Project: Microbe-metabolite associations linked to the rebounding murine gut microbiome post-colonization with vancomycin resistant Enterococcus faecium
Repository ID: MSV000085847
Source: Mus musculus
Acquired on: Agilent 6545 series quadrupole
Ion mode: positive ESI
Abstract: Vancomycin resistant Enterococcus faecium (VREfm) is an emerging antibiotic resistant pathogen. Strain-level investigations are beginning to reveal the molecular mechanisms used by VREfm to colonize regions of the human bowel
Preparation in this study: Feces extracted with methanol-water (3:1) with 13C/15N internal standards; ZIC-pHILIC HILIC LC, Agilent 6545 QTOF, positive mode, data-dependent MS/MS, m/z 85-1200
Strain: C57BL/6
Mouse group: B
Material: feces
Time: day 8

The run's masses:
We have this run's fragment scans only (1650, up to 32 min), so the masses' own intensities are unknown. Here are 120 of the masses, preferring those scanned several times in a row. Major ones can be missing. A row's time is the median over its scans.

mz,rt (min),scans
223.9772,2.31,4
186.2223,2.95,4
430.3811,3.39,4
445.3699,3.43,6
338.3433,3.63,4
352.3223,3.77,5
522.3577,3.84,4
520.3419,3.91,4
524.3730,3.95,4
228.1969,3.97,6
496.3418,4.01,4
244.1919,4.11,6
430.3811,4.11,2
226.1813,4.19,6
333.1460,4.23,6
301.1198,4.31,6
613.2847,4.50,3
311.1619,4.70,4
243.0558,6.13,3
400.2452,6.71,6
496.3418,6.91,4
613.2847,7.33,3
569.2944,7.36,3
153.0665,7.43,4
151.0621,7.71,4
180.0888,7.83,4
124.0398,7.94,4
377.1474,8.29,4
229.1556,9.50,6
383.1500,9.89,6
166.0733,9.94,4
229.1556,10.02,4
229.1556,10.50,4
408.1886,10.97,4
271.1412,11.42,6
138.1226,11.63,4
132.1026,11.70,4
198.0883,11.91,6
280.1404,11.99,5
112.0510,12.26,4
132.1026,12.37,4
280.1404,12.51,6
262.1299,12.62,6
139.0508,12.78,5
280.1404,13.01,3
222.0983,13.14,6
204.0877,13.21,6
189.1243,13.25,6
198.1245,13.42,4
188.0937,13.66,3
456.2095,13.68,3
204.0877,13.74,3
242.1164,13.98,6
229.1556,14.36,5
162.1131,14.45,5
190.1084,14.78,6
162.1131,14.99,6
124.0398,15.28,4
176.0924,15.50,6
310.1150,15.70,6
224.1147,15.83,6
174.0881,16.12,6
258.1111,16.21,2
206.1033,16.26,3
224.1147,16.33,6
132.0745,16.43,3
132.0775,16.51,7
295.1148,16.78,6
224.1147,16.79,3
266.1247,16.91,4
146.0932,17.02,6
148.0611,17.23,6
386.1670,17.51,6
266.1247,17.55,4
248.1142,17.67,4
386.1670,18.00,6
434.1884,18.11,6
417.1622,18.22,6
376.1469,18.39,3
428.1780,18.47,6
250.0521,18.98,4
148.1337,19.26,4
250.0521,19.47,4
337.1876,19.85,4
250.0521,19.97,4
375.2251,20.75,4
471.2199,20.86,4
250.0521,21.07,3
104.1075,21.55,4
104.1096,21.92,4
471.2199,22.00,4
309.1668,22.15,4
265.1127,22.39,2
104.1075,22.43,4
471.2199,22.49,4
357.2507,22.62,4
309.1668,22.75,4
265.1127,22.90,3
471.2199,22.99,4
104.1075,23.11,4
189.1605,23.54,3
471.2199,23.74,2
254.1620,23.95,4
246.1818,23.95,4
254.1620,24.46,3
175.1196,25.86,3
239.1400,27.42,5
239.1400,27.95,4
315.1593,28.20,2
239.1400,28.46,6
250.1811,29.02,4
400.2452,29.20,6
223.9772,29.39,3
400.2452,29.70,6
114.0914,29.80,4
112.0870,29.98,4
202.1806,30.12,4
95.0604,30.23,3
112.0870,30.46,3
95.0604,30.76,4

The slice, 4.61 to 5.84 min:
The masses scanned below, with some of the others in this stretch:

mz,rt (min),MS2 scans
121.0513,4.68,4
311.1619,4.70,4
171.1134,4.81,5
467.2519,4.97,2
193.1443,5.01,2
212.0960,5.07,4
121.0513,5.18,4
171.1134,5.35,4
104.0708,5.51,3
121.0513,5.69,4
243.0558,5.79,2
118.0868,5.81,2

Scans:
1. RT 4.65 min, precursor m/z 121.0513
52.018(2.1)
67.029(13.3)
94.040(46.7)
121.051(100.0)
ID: Likely Purine, c1ncc2nc[nH]c2n1 (C5H4N4, [M+H]+).
Structure candidates for C5H4N4 [M+H]+, most likely first:
  Purine, c1ncc2nc[nH]c2n1: 0.86
  something else: 0.14
Peaks:
  52.018 C3H2N+ (C2H3N3 lost)
  67.029 C3H3N2+ (C2H2N2 lost)
  94.040 C4H4N3+ (HCN lost)
  121.051 C5H5N4+ precursor

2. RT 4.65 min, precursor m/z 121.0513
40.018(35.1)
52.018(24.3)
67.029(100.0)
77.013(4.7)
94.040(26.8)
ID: Purine, C5H4N4, [M+H]+, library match (level 2). SMILES c1ncc2nc[nH]c2n1. Belongs to Imidazopyrimidines.
Peaks:
  40.018 C2H2N+ (C3H3N3 lost)
  52.018 C3H2N+ (C2H3N3 lost)
  67.029 C3H3N2+ (C2H2N2 lost)
  94.040 C4H4N3+ (HCN lost)

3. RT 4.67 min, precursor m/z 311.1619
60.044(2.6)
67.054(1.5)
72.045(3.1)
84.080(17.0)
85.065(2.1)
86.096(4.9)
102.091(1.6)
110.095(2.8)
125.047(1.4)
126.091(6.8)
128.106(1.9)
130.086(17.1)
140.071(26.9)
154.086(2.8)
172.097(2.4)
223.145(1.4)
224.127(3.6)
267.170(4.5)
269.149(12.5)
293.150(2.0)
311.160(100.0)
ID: C15H23N2O5+; most likely C15H22N2O5 as [M+H]+. No structure assigned. Class: Carboxylic acids and derivatives.
Structure candidates for C15H22N2O5 [M+H]+, most likely first:
  COc1cn(CCCCC(NC(C)=O)C(=O)O)c(C)cc1=O (in silico): 0.07
  CCc1c(O)c(=O)ccn1CCCCC(NC(C)=O)C(=O)O (in silico): 0.03
  something else: 0.90
Peaks:
  60.044 C2H6NO+
  67.054 C5H7+
  72.045 C3H6NO+
  84.080 C5H10N+
  85.065 C5H9O+
  86.096 C5H12N+
  102.091 C5H12NO+
  110.095 C7H12N+
  126.091 C7H12NO+
  128.106 C7H14NO+
  130.086 C6H12NO2+
  140.071 C7H10NO2+
  154.086 C8H12NO2+
  172.097 C8H14NO3+
  224.127 C12H18NO3+ (C3H5NO2 lost)
  267.170 C14H23N2O3+ (CO2 lost)
  269.149 C13H21N2O4+ (C2H2O lost)
  311.160 C15H23N2O5+ precursor

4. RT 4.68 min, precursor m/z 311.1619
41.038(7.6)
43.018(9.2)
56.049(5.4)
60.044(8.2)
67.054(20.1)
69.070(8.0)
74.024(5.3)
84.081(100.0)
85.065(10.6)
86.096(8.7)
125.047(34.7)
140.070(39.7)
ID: C15H23N2O5+; most likely C15H22N2O5 as [M+H]+. No structure assigned. Class: Carboxylic acids and derivatives.
Structure candidates for C15H22N2O5 [M+H]+, most likely first:
  COc1c(C)n(CCCCC(NC(C)=O)C(=O)O)ccc1=O (in silico): 0.10
  COc1cn(CCCCC(NC(C)=O)C(=O)O)c(C)cc1=O (in silico): 0.03
  something else: 0.87
Peaks:
  41.038 C3H5+
  43.018 C2H3O+
  56.049 C3H6N+
  60.044 C2H6NO+
  67.054 C5H7+
  69.070 C5H9+
  74.024 C2H4NO2+
  84.081 C5H10N+
  85.065 C5H9O+
  86.096 C5H12N+
  125.047 C6H7NO2+•
  140.070 C7H10NO2+

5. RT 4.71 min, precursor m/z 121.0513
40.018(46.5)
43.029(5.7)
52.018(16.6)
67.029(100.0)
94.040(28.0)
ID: C5H4N4, seen as [M+H]+. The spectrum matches Purine, c1ncc2nc[nH]c2n1 (MSI level 2). Class: Organoheterocyclic compounds > Imidazopyrimidines.
Peaks:
  40.018 C2H2N+ (C3H3N3 lost)
  52.018 C3H2N+ (C2H3N3 lost)
  67.029 C3H3N2+ (C2H2N2 lost)
  94.040 C4H4N3+ (HCN lost)

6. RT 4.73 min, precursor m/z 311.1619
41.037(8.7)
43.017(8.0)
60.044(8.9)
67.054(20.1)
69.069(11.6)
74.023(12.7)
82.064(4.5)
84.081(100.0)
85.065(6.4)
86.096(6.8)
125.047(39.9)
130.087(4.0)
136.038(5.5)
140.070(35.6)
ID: C15H23N2O5+; most likely C15H22N2O5 as [M+H]+. No structure assigned. Class: Carboxylic acids and derivatives.
Structure candidates for C15H22N2O5 [M+H]+, most likely first:
  COc1c(C)n(CCCCC(NC(C)=O)C(=O)O)ccc1=O (in silico): 0.10
  COc1cn(CCCCC(NC(C)=O)C(=O)O)c(C)cc1=O (in silico): 0.03
  something else: 0.87
Peaks:
  43.017 C2H3O+
  60.044 C2H6NO+
  67.054 C5H7+
  69.069 C5H9+
  74.023 C2H4NO2+
  84.081 C5H10N+
  85.065 C5H9O+
  86.096 C5H12N+
  125.047 C6H7NO2+•
  136.038 C7H6NO2+
  140.070 C7H10NO2+

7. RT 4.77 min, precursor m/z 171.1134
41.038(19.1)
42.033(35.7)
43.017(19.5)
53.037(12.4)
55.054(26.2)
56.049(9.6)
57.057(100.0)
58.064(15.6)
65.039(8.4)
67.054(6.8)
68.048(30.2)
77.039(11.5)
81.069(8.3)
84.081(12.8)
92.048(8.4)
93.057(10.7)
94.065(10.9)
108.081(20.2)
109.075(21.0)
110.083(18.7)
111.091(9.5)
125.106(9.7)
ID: Ion formula C8H15N2O2+; adduct and structure open.
Peaks:
  41.038 C3H5+
  42.033 C2H4N+
  43.017 C2H3O+
  55.054 C4H7+
  56.049 C3H6N+
  58.064 C3H8N+
  65.039 C5H5+
  67.054 C5H7+
  77.039 C6H5+
  81.069 C6H9+ (C2H6N2O2 lost)
  84.081 C5H10N+ (C3H5NO2 lost)
  93.057 C6H7N+•
  94.065 C6H8N+ (C2H7NO2 lost)
  108.081 C7H10N+ (CH5NO2 lost)
  111.091 C6H11N2+ (C2H4O2 lost)
  125.106 C7H13N2+ (CH2O2 lost)

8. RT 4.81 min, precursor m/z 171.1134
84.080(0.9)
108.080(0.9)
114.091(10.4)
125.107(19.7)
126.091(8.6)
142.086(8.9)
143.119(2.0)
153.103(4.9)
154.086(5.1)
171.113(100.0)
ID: Ion formula C8H15N2O2+; adduct and structure open. Class: Carboxylic acids and derivatives.
Peaks:
  84.080 C5H10N+ (C3H5NO2 lost)
  108.080 C7H10N+ (CH5NO2 lost)
  114.091 C6H12NO+ (C2H3NO lost)
  125.107 C7H13N2+ (CH2O2 lost)
  126.091 C7H12NO+ (CH3NO lost)
  142.086 C7H12NO2+ (CH3N lost)
  143.119 C7H15N2O+ (CO lost)
  154.086 C8H12NO2+ (NH3 lost)
  171.113 C8H15N2O2+ precursor

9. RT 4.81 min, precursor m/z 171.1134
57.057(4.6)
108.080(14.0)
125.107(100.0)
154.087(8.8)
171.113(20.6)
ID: C8H15N2O2+; most likely C8H14N2O2 as [M+H]+. No structure assigned. Class: Carboxylic acids and derivatives.
Peaks:
  108.080 C7H10N+ (CH5NO2 lost)
  125.107 C7H13N2+ (CH2O2 lost)
  154.087 C8H12NO2+ (NH3 lost)
  171.113 C8H15N2O2+ precursor

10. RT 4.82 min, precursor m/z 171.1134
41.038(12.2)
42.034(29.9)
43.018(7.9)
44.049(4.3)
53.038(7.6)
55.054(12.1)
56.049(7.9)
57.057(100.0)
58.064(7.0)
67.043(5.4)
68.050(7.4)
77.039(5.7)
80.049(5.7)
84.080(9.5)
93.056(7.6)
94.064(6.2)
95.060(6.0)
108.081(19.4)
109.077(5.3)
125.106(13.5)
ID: C8H15N2O2+; most likely C8H14N2O2 as [M+H]+. No structure assigned.
Peaks:
  41.038 C3H5+
  42.034 C2H4N+
  43.018 C2H3O+
  44.049 C2H6N+
  53.038 C4H5+
  55.054 C4H7+
  56.049 C3H6N+
  58.064 C3H8N+
  68.050 C4H6N+
  77.039 C6H5+
  80.049 C5H6N+ (C3H9NO2 lost)
  84.080 C5H10N+ (C3H5NO2 lost)
  95.060 C5H7N2+ (C3H8O2 lost)
  108.081 C7H10N+ (CH5NO2 lost)
  109.077 C6H9N2+ (C2H6O2 lost)
  125.106 C7H13N2+ (CH2O2 lost)

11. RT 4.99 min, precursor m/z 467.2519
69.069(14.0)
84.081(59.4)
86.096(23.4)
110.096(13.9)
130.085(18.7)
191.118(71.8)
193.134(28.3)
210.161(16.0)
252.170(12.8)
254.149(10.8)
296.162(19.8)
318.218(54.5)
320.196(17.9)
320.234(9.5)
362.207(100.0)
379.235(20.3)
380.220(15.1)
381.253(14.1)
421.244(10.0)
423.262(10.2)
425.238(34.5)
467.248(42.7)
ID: Tentative composition C22H35N4O7+.
Structure candidates for C22H34N4O7 [M+H]+, most likely first:
  CC(=O)NC(CCCCN=c1ccn(CCCCC(NC(C)=O)C(=O)O)c(C)c1O)C(=O)O: 0.11
  something else: 0.89
Peaks:
  69.069 C5H9+
  84.081 C5H10N+
  86.096 C5H12N+
  110.096 C7H12N+
  130.085 C6H12NO2+
  191.118 C11H15N2O+
  193.134 C11H17N2O+
  210.161 C11H20N3O+
  252.170 C13H22N3O2+
  254.149 C12H20N3O3+
  296.162 C16H24O5+•
  318.218 C20H30O3+•
  320.196 C17H26N3O3+
  362.207 C19H28N3O4+
  379.235 C21H33NO5+•
  421.244 C21H33N4O5+ (CH2O2 lost)
  425.238 C20H33N4O6+ (C2H2O lost)
  467.248 C22H35N4O7+ precursor

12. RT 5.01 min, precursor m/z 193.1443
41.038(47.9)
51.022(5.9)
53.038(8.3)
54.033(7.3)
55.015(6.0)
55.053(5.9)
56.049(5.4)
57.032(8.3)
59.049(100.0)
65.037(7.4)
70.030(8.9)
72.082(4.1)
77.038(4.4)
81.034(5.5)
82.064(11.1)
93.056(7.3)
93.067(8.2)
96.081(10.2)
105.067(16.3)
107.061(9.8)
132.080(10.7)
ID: Tentative composition C9H21O4+.
Peaks:
  41.038 C3H5+
  51.022 C4H3+
  53.038 C4H5+
  55.053 C4H7+
  59.049 C3H7O+
  77.038 C6H5+
  81.034 C5H5O+

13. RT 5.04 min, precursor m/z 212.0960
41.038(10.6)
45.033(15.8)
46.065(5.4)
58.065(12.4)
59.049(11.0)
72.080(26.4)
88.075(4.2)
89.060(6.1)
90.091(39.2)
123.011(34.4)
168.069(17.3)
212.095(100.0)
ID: Ion formula C7H18NO4S+; adduct and structure open. Class: Organic sulfonic acids and derivatives.
Peaks:
  41.038 C3H5+
  45.033 C2H5O+
  46.065 C2H8N+
  58.065 C3H8N+
  59.049 C3H7O+
  72.080 C4H10N+
  88.075 C4H10NO+
  89.060 C4H9O2+
  90.091 C4H12NO+
  123.011 C3H7O3S+ (C4H11NO lost)
  168.069 C5H14NO3S+ (C2H4O lost)
  212.095 C7H18NO4S+ precursor

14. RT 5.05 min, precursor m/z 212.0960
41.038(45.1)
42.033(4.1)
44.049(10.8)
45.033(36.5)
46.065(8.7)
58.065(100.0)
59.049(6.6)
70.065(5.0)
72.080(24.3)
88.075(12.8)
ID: Likely C[N+](C)(CCO)CCCS(=O)(=O)[O-] (C7H18NO4S, [M]+). Class: Organic sulfonic acids and derivatives.
Structure candidates for C7H17NO4S [M]+, most likely first:
  C[N+](C)(CCO)CCCS(=O)(=O)[O-]: 0.81
  something else: 0.19
Peaks:
  41.038 C3H5+
  42.033 C2H4N+
  44.049 C2H6N+
  45.033 C2H5O+
  46.065 C2H8N+
  58.065 C3H8N+ dimethyliminium
  59.049 C3H7O+
  70.065 C4H8N+
  72.080 C4H10N+
  88.075 C4H10NO+

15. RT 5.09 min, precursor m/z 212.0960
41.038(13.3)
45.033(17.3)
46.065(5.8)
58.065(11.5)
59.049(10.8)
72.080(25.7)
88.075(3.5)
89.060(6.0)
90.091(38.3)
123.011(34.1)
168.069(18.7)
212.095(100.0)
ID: Ion formula C7H18NO4S+; adduct and structure open. Class: Organic sulfonic acids and derivatives.
Peaks:
  41.038 C3H5+
  45.033 C2H5O+
  46.065 C2H8N+
  58.065 C3H8N+
  59.049 C3H7O+
  72.080 C4H10N+
  88.075 C4H10NO+
  89.060 C4H9O2+
  90.091 C4H12NO+
  123.011 C3H7O3S+ (C4H11NO lost)
  168.069 C5H14NO3S+ (C2H4O lost)
  212.095 C7H18NO4S+ precursor

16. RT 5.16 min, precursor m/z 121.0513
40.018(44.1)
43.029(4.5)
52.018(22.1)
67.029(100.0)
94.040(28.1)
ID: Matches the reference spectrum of Purine. Formula C5H4N4, ion [M+H]+, structure c1ncc2nc[nH]c2n1. Belongs to Organoheterocyclic compounds > Imidazopyrimidines.
Peaks:
  40.018 C2H2N+ (C3H3N3 lost)
  52.018 C3H2N+ (C2H3N3 lost)
  67.029 C3H3N2+ (C2H2N2 lost)
  94.040 C4H4N3+ (HCN lost)

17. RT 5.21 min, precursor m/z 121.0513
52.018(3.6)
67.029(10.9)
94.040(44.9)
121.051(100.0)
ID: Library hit: Purine; C5H4N4; [M+H]+; c1nc2cncnc2[nH]1. Compound class: Imidazopyrimidines.
Peaks:
  52.018 C3H2N+ (C2H3N3 lost)
  67.029 C3H3N2+ (C2H2N2 lost)
  94.040 C4H4N3+ (HCN lost)
  121.051 C5H5N4+ precursor

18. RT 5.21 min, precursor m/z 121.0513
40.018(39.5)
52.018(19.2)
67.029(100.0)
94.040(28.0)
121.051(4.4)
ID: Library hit: Purine; C5H4N4; [M+H]+; c1ncc2nc[nH]c2n1. Compound class: Imidazopyrimidines.
Peaks:
  40.018 C2H2N+ (C3H3N3 lost)
  52.018 C3H2N+ (C2H3N3 lost)
  67.029 C3H3N2+ (C2H2N2 lost)
  94.040 C4H4N3+ (HCN lost)
  121.051 C5H5N4+ precursor

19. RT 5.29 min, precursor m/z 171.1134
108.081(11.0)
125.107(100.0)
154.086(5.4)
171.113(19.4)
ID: C8H15N2O2+; most likely C8H14N2O2 as [M+H]+. No structure assigned. Class: Carboxylic acids and derivatives.
Peaks:
  108.081 C7H10N+ (CH5NO2 lost)
  125.107 C7H13N2+ (CH2O2 lost)
  154.086 C8H12NO2+ (NH3 lost)
  171.113 C8H15N2O2+ precursor

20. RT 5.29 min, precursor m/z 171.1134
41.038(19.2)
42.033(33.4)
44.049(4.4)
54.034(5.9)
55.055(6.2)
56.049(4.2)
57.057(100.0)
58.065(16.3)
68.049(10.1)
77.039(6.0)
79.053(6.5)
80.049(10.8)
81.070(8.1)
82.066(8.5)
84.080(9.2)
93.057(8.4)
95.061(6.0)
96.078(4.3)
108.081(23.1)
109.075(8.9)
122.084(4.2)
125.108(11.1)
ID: C8H15N2O2+; most likely C8H14N2O2 as [M+H]+. No structure assigned.
Peaks:
  41.038 C3H5+
  42.033 C2H4N+
  44.049 C2H6N+
  54.034 C3H4N+
  56.049 C3H6N+
  58.065 C3H8N+
  68.049 C4H6N+
  77.039 C6H5+
  80.049 C5H6N+ (C3H9NO2 lost)
  81.070 C6H9+ (C2H6N2O2 lost)
  84.080 C5H10N+ (C3H5NO2 lost)
  95.061 C5H7N2+ (C3H8O2 lost)
  108.081 C7H10N+ (CH5NO2 lost)
  109.075 C6H9N2+ (C2H6O2 lost)
  125.108 C7H13N2+ (CH2O2 lost)

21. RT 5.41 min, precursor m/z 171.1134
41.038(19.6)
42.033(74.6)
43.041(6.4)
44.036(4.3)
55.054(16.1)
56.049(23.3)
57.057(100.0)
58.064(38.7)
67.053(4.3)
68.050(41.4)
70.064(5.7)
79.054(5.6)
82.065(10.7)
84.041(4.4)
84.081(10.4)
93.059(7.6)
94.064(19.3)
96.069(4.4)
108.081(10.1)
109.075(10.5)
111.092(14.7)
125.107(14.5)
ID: Ion formula C8H15N2O2+; adduct and structure open.
Peaks:
  41.038 C3H5+
  42.033 C2H4N+
  55.054 C4H7+
  56.049 C3H6N+
  58.064 C3H8N+
  67.053 C5H7+
  68.050 C4H6N+
  70.064 C4H8N+
  79.054 C6H7+ (C2H8N2O2 lost)
  82.065 C5H8N+ (C3H7NO2 lost)
  84.081 C5H10N+ (C3H5NO2 lost)
  94.064 C6H8N+ (C2H7NO2 lost)
  108.081 C7H10N+ (CH5NO2 lost)
  109.075 C6H9N2+ (C2H6O2 lost)
  111.092 C6H11N2+ (C2H4O2 lost)
  125.107 C7H13N2+ (CH2O2 lost)

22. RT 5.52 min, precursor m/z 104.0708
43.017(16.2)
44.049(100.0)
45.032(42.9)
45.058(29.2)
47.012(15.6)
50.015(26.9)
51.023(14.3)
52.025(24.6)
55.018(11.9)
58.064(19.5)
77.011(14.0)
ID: C4H10NO2+; most likely C4H9NO2 as [M+H]+. No structure assigned.
Peaks:
  43.017 C2H3O+ (C2H7NO lost)
  44.049 C2H6N+ (C2H4O2 lost)
  50.015 C4H2+•
  51.023 C4H3+ (2 H2O + NH3 lost)
  55.018 C3H3O+
  58.064 C3H8N+ (CH2O2 lost)

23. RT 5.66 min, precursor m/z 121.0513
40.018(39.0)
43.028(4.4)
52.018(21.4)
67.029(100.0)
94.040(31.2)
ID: Level 2: Purine | C5H4N4 | [M+H]+ | c1ncc2nc[nH]c2n1. Compound class: Organoheterocyclic compounds > Imidazopyrimidines.
Peaks:
  40.018 C2H2N+ (C3H3N3 lost)
  52.018 C3H2N+ (C2H3N3 lost)
  67.029 C3H3N2+ (C2H2N2 lost)
  94.040 C4H4N3+ (HCN lost)

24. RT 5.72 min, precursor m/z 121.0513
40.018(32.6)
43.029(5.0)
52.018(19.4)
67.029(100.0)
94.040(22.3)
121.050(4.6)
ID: [M+H]+, C5H4N4, c1ncc2nc[nH]c2n1, Purine [level 2]. (Imidazopyrimidines).
Peaks:
  40.018 C2H2N+ (C3H3N3 lost)
  52.018 C3H2N+ (C2H3N3 lost)
  67.029 C3H3N2+ (C2H2N2 lost)
  94.040 C4H4N3+ (HCN lost)
  121.050 C5H5N4+ precursor

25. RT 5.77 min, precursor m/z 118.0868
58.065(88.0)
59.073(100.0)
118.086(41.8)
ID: Ion formula C5H12NO2+; adduct and structure open. Class: Carboxylic acids and derivatives.
Peaks:
  58.065 C3H8N+ (C2H4O2 lost)
  118.086 C5H12NO2+ precursor

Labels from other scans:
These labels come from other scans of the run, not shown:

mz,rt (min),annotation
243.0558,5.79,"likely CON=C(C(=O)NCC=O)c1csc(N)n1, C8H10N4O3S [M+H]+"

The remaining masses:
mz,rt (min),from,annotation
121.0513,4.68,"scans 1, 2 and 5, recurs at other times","likely Purine, C5H4N4 [M+H]+ (perhaps background, or a peak's tail)"
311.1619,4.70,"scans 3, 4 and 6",probably C15H22N2O5 [M+H]+
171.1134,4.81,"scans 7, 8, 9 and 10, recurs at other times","probably C8H14N2O2 [M+H]+ (perhaps background, or a peak's tail)"
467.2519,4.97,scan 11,tentatively C22H35N4O7+
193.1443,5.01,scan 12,tentatively C9H21O4+
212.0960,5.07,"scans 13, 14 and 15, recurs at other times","likely C[N+](C)(CCO)CCCS(=O)(=O)[O-], C7H18NO4S [M]+, usually a lab contaminant (perhaps background, or a peak's tail)"
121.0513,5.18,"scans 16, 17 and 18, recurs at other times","putatively Purine, C5H4N4 [M+H]+ (perhaps background, or a peak's tail)"
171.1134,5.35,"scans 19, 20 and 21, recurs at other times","probably C8H14N2O2 [M+H]+ (perhaps background, or a peak's tail)"
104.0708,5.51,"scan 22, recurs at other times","probably C4H9NO2 [M+H]+ (perhaps background, or a peak's tail)"
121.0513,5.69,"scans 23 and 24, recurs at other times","putatively Purine, C5H4N4 [M+H]+ (perhaps background, or a peak's tail)"
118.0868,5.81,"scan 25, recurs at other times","C5H12NO2+ (perhaps background, or a peak's tail)"